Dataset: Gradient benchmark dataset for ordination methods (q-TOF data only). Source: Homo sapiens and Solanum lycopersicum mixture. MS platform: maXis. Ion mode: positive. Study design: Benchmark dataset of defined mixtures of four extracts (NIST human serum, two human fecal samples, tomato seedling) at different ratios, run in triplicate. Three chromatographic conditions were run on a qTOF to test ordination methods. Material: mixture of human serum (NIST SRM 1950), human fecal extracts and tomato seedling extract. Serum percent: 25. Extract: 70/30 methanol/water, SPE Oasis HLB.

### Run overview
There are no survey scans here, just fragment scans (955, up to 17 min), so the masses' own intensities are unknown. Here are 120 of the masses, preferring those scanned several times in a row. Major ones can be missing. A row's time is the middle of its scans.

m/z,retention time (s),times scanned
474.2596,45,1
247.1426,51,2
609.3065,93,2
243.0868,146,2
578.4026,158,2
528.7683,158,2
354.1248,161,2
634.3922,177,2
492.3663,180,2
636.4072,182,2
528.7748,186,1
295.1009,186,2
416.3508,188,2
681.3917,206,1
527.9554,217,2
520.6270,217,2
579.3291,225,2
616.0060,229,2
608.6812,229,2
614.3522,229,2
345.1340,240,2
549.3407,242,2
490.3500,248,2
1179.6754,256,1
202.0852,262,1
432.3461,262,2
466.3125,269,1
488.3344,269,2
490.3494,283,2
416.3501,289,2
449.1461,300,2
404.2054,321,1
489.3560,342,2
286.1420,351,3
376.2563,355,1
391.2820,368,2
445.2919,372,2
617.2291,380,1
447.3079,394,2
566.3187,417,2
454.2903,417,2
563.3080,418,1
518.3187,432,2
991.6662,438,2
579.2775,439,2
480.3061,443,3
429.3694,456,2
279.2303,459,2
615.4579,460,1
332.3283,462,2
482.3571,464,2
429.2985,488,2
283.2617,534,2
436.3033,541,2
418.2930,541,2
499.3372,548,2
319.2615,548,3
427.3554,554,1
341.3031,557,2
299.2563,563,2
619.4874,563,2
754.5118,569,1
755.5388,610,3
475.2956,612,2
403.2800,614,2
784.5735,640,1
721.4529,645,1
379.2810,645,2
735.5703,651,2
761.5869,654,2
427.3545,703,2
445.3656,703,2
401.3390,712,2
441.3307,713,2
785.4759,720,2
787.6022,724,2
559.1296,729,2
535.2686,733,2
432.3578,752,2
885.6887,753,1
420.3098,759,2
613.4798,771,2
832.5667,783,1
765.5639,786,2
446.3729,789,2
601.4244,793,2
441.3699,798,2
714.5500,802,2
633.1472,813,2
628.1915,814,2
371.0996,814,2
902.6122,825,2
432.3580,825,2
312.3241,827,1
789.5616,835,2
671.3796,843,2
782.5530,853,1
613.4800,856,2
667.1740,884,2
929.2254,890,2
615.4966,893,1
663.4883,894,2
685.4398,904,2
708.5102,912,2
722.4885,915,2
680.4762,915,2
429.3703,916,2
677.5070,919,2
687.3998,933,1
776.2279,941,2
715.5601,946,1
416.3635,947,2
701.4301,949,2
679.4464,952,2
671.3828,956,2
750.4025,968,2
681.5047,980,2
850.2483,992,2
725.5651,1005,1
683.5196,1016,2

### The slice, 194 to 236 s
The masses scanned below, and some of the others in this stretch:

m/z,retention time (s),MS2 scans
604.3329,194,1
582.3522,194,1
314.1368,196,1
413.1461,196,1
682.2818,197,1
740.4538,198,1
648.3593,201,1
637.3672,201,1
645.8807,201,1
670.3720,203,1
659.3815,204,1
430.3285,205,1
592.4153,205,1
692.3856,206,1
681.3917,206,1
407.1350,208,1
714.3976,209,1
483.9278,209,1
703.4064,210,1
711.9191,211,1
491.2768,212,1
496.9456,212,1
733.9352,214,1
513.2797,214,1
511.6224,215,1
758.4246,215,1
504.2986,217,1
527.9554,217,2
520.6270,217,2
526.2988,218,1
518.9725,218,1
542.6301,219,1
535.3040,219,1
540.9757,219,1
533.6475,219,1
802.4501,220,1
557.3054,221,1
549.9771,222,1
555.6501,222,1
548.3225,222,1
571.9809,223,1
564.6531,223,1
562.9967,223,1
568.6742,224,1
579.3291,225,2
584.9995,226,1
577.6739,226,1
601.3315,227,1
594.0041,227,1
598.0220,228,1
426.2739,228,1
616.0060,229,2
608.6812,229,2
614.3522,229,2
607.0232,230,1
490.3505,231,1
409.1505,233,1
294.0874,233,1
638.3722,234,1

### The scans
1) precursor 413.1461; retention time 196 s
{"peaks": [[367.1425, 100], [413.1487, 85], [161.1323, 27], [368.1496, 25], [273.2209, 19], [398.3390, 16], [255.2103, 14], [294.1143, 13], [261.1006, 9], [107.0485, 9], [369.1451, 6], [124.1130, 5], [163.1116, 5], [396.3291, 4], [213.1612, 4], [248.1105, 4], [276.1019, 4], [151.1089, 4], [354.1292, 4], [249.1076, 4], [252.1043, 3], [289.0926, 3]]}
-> Ion C25H21N2O4+, likely [M+H]+ of C25H20N2O4; structure open. A better scan would help confirm this.
Fragment ions:
107.0485: C7H7O+
294.1143: C21H14N2+•
367.1425: C24H19N2O2+ (loss of CH2O2)
413.1487: C25H21N2O4+ (precursor)

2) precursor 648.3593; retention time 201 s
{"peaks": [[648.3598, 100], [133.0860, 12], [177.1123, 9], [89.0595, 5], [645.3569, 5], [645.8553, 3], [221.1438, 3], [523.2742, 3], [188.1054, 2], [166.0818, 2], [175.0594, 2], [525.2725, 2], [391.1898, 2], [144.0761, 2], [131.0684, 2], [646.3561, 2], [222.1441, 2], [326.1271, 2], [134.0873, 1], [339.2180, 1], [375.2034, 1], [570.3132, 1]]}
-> Low-mass fragments fit 144.0761 C5H10N3O2+, 133.0860 C6H13O3+, 89.0595 C4H9O2+. Commonly read as 133.0860 (polyethylene glycol unit), 89.0595 (polyethylene glycol unit), though other structures fit.

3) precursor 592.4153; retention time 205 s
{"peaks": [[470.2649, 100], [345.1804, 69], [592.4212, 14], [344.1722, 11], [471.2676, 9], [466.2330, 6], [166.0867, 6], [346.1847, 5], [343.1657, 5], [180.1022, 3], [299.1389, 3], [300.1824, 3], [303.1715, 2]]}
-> Best ion formula, uncertain: C34H58NO7+. A better scan would help confirm this. Some main peaks are unassigned, so the spectrum may be mixed.

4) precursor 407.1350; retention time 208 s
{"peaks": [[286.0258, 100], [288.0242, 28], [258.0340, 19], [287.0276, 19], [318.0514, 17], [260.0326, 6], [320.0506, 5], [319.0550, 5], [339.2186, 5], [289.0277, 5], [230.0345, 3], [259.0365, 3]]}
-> C20H23ClN2O5, seen as [M+H]+; assigned to Amlodipine metabolite M9, CCOC(=O)c1c(COCCN)nc(C)c(C(=O)OC)c1-c1ccccc1Cl. Some main peaks are unassigned, so the spectrum may be mixed.

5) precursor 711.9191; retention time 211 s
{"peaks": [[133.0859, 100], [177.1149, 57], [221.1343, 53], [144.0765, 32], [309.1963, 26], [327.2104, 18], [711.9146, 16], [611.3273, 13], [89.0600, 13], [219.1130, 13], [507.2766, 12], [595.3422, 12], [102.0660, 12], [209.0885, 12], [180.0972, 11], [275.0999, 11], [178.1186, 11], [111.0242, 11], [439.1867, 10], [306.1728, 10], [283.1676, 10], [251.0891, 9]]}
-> Low-mass fragments fit 144.0765 C5H10N3O2+, 133.0859 C6H13O3+, 102.0660 C3H8N3O+, 89.0600 C4H9O2+. Commonly read as 133.0859 (polyethylene glycol unit), though other structures fit.

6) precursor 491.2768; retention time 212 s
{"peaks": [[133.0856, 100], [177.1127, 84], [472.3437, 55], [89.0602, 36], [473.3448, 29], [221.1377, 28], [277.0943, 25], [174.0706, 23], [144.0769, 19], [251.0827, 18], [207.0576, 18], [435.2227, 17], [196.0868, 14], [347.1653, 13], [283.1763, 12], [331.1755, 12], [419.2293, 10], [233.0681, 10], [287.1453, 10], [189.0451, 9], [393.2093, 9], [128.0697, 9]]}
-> Low-mass fragments fit 144.0769 C5H10N3O2+, 133.0856 C6H13O3+, 89.0602 C4H9O2+. Commonly read as 133.0856 (polyethylene glycol unit), 89.0602 (polyethylene glycol unit), though other structures fit.

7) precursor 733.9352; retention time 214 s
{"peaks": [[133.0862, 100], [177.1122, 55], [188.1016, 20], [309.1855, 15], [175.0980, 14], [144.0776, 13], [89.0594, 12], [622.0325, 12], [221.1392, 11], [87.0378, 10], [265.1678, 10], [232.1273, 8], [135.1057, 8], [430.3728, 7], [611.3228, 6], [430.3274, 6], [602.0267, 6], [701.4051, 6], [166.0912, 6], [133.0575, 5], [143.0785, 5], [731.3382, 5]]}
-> Low-mass fragments fit 133.0862 C6H13O3+, 89.0594 C4H9O2+. Commonly read as 133.0862 (polyethylene glycol unit), though other structures fit.

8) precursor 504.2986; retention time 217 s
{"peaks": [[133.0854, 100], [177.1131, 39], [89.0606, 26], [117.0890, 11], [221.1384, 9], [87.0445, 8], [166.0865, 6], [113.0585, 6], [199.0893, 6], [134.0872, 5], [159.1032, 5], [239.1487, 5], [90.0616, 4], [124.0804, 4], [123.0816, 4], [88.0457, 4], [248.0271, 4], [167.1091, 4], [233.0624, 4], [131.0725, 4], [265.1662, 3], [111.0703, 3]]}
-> Low-mass fragments fit 166.0865 C9H12NO2+, 133.0854 C6H13O3+, 87.0445 C4H7O2+. Commonly read as 133.0854 (polyethylene glycol unit), though other structures fit.

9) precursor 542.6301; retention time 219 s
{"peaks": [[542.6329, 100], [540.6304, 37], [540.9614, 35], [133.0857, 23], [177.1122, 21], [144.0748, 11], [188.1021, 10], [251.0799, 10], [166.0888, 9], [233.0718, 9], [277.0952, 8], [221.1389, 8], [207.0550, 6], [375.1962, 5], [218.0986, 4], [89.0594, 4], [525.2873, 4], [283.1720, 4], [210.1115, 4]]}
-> Low-mass fragments fit 133.0857 C6H13O3+, 89.0594 C4H9O2+. Commonly read as 133.0857 (polyethylene glycol unit), though other structures fit.

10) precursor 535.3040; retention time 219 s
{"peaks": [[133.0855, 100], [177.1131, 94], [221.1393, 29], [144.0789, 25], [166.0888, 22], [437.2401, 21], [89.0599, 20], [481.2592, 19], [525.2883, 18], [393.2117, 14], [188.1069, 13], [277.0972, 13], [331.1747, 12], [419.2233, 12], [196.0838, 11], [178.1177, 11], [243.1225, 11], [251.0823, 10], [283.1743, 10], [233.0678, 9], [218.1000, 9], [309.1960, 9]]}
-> Low-mass fragments fit 133.0855 C6H13O3+, 89.0599 C4H9O2+. Commonly read as 133.0855 (polyethylene glycol unit), 89.0599 (polyethylene glycol unit), though other structures fit.

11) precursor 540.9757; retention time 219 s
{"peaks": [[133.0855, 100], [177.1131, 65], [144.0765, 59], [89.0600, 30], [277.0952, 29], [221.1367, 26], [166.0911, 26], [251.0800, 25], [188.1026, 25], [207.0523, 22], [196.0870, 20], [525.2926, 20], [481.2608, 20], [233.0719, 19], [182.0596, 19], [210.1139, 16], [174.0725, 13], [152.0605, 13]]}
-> Low-mass fragments fit 144.0765 C5H10N3O2+, 133.0855 C6H13O3+, 89.0600 C4H9O2+. Commonly read as 133.0855 (polyethylene glycol unit), 89.0600 (polyethylene glycol unit), though other structures fit.

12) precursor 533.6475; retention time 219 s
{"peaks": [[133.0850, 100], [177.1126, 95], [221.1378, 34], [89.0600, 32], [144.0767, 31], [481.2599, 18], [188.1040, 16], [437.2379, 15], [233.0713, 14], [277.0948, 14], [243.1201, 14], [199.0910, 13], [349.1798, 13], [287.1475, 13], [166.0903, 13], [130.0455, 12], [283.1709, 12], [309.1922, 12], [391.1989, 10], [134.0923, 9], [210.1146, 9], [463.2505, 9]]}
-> Low-mass fragments fit 144.0767 C5H10N3O2+, 89.0600 C4H9O2+. Commonly read as 89.0600 (polyethylene glycol unit), though other structures fit.

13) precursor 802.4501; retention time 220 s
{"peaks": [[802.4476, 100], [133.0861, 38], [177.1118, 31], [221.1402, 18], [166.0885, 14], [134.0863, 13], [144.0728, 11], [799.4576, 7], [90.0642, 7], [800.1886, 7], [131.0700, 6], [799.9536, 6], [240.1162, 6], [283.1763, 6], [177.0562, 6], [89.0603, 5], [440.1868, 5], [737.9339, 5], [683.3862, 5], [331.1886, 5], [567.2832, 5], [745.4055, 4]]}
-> Low-mass fragments fit 133.0861 C6H13O3+, 131.0700 C6H11O3+. Commonly read as 133.0861 (polyethylene glycol unit), though other structures fit.

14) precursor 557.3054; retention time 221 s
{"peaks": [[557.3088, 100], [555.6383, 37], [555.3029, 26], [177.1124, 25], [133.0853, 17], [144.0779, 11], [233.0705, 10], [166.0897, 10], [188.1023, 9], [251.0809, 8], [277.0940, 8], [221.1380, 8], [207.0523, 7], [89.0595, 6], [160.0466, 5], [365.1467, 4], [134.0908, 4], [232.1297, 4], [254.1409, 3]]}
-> Best ion formula, uncertain: C30H46NaO8+.

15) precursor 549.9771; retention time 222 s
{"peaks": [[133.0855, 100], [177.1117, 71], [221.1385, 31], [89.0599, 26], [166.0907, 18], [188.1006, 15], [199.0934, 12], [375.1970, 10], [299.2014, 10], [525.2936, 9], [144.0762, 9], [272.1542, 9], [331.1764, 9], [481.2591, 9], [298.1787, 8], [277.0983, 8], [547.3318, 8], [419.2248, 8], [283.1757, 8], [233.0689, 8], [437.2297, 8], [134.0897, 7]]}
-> Low-mass fragments fit 144.0762 C5H10N3O2+, 133.0855 C6H13O3+, 89.0599 C4H9O2+. Commonly read as 133.0855 (polyethylene glycol unit), 89.0599 (polyethylene glycol unit), though other structures fit.

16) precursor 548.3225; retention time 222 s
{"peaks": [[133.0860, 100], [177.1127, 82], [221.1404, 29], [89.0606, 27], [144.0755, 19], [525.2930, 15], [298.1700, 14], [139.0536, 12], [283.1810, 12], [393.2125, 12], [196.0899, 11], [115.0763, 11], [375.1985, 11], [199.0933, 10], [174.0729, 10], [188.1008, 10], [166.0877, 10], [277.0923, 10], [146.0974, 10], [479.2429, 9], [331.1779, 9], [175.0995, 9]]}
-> Low-mass fragments fit 133.0860 C6H13O3+. Commonly read as 133.0860 (polyethylene glycol unit), though other structures fit.

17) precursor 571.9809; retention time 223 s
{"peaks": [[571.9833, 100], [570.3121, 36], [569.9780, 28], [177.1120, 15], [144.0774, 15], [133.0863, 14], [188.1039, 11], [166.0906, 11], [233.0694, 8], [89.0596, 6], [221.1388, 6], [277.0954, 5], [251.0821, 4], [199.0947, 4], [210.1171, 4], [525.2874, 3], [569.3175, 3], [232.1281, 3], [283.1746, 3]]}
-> Low-mass fragments fit 133.0863 C6H13O3+, 89.0596 C4H9O2+. Commonly read as 133.0863 (polyethylene glycol unit), 89.0596 (polyethylene glycol unit), though other structures fit.

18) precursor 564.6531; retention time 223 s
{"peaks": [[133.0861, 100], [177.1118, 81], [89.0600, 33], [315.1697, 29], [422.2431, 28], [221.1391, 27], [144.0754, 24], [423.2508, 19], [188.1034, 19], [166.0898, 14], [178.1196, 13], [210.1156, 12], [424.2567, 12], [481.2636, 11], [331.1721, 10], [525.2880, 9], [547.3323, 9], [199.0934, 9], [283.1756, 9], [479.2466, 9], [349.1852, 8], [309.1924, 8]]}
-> Low-mass fragments fit 133.0861 C6H13O3+, 89.0600 C4H9O2+. Commonly read as 133.0861 (polyethylene glycol unit), 89.0600 (polyethylene glycol unit), though other structures fit.

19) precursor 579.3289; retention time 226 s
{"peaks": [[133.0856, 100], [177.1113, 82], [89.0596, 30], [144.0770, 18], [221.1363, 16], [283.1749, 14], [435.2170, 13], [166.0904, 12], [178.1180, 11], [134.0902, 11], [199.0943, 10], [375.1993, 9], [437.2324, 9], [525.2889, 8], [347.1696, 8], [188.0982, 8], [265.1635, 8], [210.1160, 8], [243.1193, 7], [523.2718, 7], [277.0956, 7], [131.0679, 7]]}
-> Low-mass fragments fit 133.0856 C6H13O3+, 89.0596 C4H9O2+. Commonly read as 133.0856 (polyethylene glycol unit), 89.0596 (polyethylene glycol unit), though other structures fit.

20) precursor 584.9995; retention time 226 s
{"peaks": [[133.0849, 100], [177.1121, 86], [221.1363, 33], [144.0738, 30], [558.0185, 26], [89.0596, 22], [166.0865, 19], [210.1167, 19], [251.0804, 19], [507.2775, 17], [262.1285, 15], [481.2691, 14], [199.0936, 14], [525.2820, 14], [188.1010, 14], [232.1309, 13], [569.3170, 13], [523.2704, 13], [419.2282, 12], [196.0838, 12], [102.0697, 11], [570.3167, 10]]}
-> Low-mass fragments fit 166.0865 C9H12NO2+, 89.0596 C4H9O2+. Commonly read as 89.0596 (polyethylene glycol unit), though other structures fit.

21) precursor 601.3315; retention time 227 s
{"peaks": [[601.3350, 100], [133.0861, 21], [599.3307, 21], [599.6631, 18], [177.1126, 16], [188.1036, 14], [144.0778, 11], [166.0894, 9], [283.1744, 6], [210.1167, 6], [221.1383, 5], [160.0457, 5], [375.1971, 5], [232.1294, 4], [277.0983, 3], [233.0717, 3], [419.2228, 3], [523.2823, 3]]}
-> Best ion formula, uncertain: C33H46N4NaO5+. Another ion of the same compound would help confirm this.
Fragment ions:
144.0778: C8H11NNa+
232.1294: C9H18N3O4+
283.1744: C11H24N4NaO3+
601.3350: C33H46N4NaO5+ (precursor)

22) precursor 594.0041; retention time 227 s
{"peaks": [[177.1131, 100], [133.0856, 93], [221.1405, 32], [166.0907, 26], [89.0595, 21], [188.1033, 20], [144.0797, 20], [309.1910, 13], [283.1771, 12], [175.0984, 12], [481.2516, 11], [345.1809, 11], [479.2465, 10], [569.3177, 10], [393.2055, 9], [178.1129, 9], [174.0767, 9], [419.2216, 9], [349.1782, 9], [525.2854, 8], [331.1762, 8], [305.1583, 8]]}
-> Low-mass fragments fit 133.0856 C6H13O3+, 89.0595 C4H9O2+. Commonly read as 133.0856 (polyethylene glycol unit), 89.0595 (polyethylene glycol unit), though other structures fit.

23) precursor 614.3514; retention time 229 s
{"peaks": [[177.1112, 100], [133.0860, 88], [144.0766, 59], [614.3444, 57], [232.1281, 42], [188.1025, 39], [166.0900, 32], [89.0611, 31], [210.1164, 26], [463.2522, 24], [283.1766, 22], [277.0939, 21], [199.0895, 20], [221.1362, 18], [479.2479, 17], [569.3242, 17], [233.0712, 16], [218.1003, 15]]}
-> Low-mass fragments fit 144.0766 C5H10N3O2+, 133.0860 C6H13O3+. Commonly read as 133.0860 (polyethylene glycol unit), though other structures fit.

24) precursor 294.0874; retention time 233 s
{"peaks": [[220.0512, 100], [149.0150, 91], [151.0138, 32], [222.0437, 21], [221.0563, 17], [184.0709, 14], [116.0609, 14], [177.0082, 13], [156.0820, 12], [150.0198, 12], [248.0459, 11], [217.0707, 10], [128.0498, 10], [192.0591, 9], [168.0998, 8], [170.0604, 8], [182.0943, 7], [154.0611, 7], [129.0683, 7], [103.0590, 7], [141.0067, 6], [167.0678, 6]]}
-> Ion C15H17ClNO3+, likely [M+H]+ of C15H16ClNO3; structure open. A better scan would help confirm this.
Fragment ions:
116.0609: C9H8+•
128.0498: C9H6N+ (loss of C6H11ClO3)
149.0150: C9H6Cl+ (loss of C6H11NO3)
170.0604: C11H8NO+ (loss of C4H9ClO2)
220.0512: C12H11ClNO+ (loss of C3H6O2)
222.0437: C12H11ClO2+•

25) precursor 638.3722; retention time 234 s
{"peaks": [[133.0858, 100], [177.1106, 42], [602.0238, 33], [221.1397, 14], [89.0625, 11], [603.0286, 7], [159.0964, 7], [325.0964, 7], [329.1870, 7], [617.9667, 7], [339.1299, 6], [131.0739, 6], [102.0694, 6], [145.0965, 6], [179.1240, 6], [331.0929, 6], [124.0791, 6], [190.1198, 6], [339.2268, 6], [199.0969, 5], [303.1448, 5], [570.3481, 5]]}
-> Best ion formula, uncertain: C30H56NO13+. A better scan would help confirm this.
Fragment ions:
133.0858: C6H13O3+
199.0969: C10H15O4+
221.1397: C13H19NO2+•
570.3481: C26H52NO12+ (loss of C4H4O)

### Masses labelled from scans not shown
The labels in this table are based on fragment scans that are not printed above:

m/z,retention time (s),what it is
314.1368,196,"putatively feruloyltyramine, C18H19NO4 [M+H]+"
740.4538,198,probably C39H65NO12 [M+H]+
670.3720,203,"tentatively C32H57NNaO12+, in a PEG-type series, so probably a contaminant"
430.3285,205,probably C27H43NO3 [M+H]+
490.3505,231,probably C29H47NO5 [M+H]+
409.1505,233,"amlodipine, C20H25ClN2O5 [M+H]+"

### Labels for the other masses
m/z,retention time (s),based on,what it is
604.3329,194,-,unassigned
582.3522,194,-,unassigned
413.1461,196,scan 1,probably C25H20N2O4 [M+H]+
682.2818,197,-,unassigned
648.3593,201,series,"likely a PEG-type polymer or detergent, in a series 44.026 Da apart in neutral mass"
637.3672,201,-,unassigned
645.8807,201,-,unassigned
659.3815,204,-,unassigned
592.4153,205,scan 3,tentatively C34H58NO7+ (the spectrum may be mixed)
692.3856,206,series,"likely a PEG-type polymer or detergent, in a series 44.026 Da apart in neutral mass"
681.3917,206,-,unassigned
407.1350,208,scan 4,"likely Amlodipine metabolite M9, C20H23ClN2O5 [M+H]+ (the spectrum may be mixed)"
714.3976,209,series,"likely a PEG-type polymer or detergent, in a series 44.026 Da apart in neutral mass"
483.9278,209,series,"likely a PEG-type polymer or detergent, in a series 44.026 Da apart in neutral mass"
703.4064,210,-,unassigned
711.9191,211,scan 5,unassigned
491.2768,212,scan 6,unassigned
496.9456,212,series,"likely a PEG-type polymer or detergent, in a series 44.026 Da apart in neutral mass"
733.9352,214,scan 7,unassigned
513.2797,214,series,"likely a PEG-type polymer or detergent, in a series 44.026 Da apart in neutral mass"
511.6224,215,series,"likely a PEG-type polymer or detergent, in a series 44.026 Da apart in neutral mass"
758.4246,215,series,"likely a PEG-type polymer or detergent, in a series 44.026 Da apart in neutral mass"
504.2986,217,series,"likely a PEG-type polymer or detergent, in a series 44.026 Da apart in neutral mass"
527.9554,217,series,"likely a PEG-type polymer or detergent, in a series 44.026 Da apart in neutral mass"
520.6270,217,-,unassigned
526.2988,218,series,"likely a PEG-type polymer or detergent, in a series 44.026 Da apart in neutral mass"
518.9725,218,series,"likely a PEG-type polymer or detergent, in a series 44.026 Da apart in neutral mass"
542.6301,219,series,"likely a PEG-type polymer or detergent, in a series 44.026 Da apart in neutral mass"
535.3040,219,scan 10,unassigned
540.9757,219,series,"likely a PEG-type polymer or detergent, in a series 44.026 Da apart in neutral mass"
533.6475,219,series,"likely a PEG-type polymer or detergent, in a series 44.026 Da apart in neutral mass"
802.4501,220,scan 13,unassigned
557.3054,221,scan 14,"tentatively C30H46NaO8+, in a PEG-type series, so probably a contaminant"
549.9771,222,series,"likely a PEG-type polymer or detergent, in a series 44.026 Da apart in neutral mass"
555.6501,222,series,"likely a PEG-type polymer or detergent, in a series 44.026 Da apart in neutral mass"
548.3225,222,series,"likely a PEG-type polymer or detergent, in a series 44.026 Da apart in neutral mass"
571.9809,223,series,"likely a PEG-type polymer or detergent, in a series 44.026 Da apart in neutral mass"
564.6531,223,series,"likely a PEG-type polymer or detergent, in a series 44.026 Da apart in neutral mass"
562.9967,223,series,"likely a PEG-type polymer or detergent, in a series 44.026 Da apart in neutral mass"
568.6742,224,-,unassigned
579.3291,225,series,"likely a PEG-type polymer or detergent, in a series 44.026 Da apart in neutral mass"
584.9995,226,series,"likely a PEG-type polymer or detergent, in a series 44.026 Da apart in neutral mass"
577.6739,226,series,"likely a PEG-type polymer or detergent, in a series 44.026 Da apart in neutral mass"
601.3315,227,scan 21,tentatively C33H46N4NaO5+
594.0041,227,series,"likely a PEG-type polymer or detergent, in a series 44.026 Da apart in neutral mass"
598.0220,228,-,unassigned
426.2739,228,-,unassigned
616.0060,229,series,"likely a PEG-type polymer or detergent, in a series 44.026 Da apart in neutral mass"
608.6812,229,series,"likely a PEG-type polymer or detergent, in a series 44.026 Da apart in neutral mass"
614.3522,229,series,"likely a PEG-type polymer or detergent, in a series 44.026 Da apart in neutral mass"
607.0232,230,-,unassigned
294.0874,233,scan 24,probably C15H16ClNO3 [M+H]+
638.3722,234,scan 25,tentatively C30H56NO13+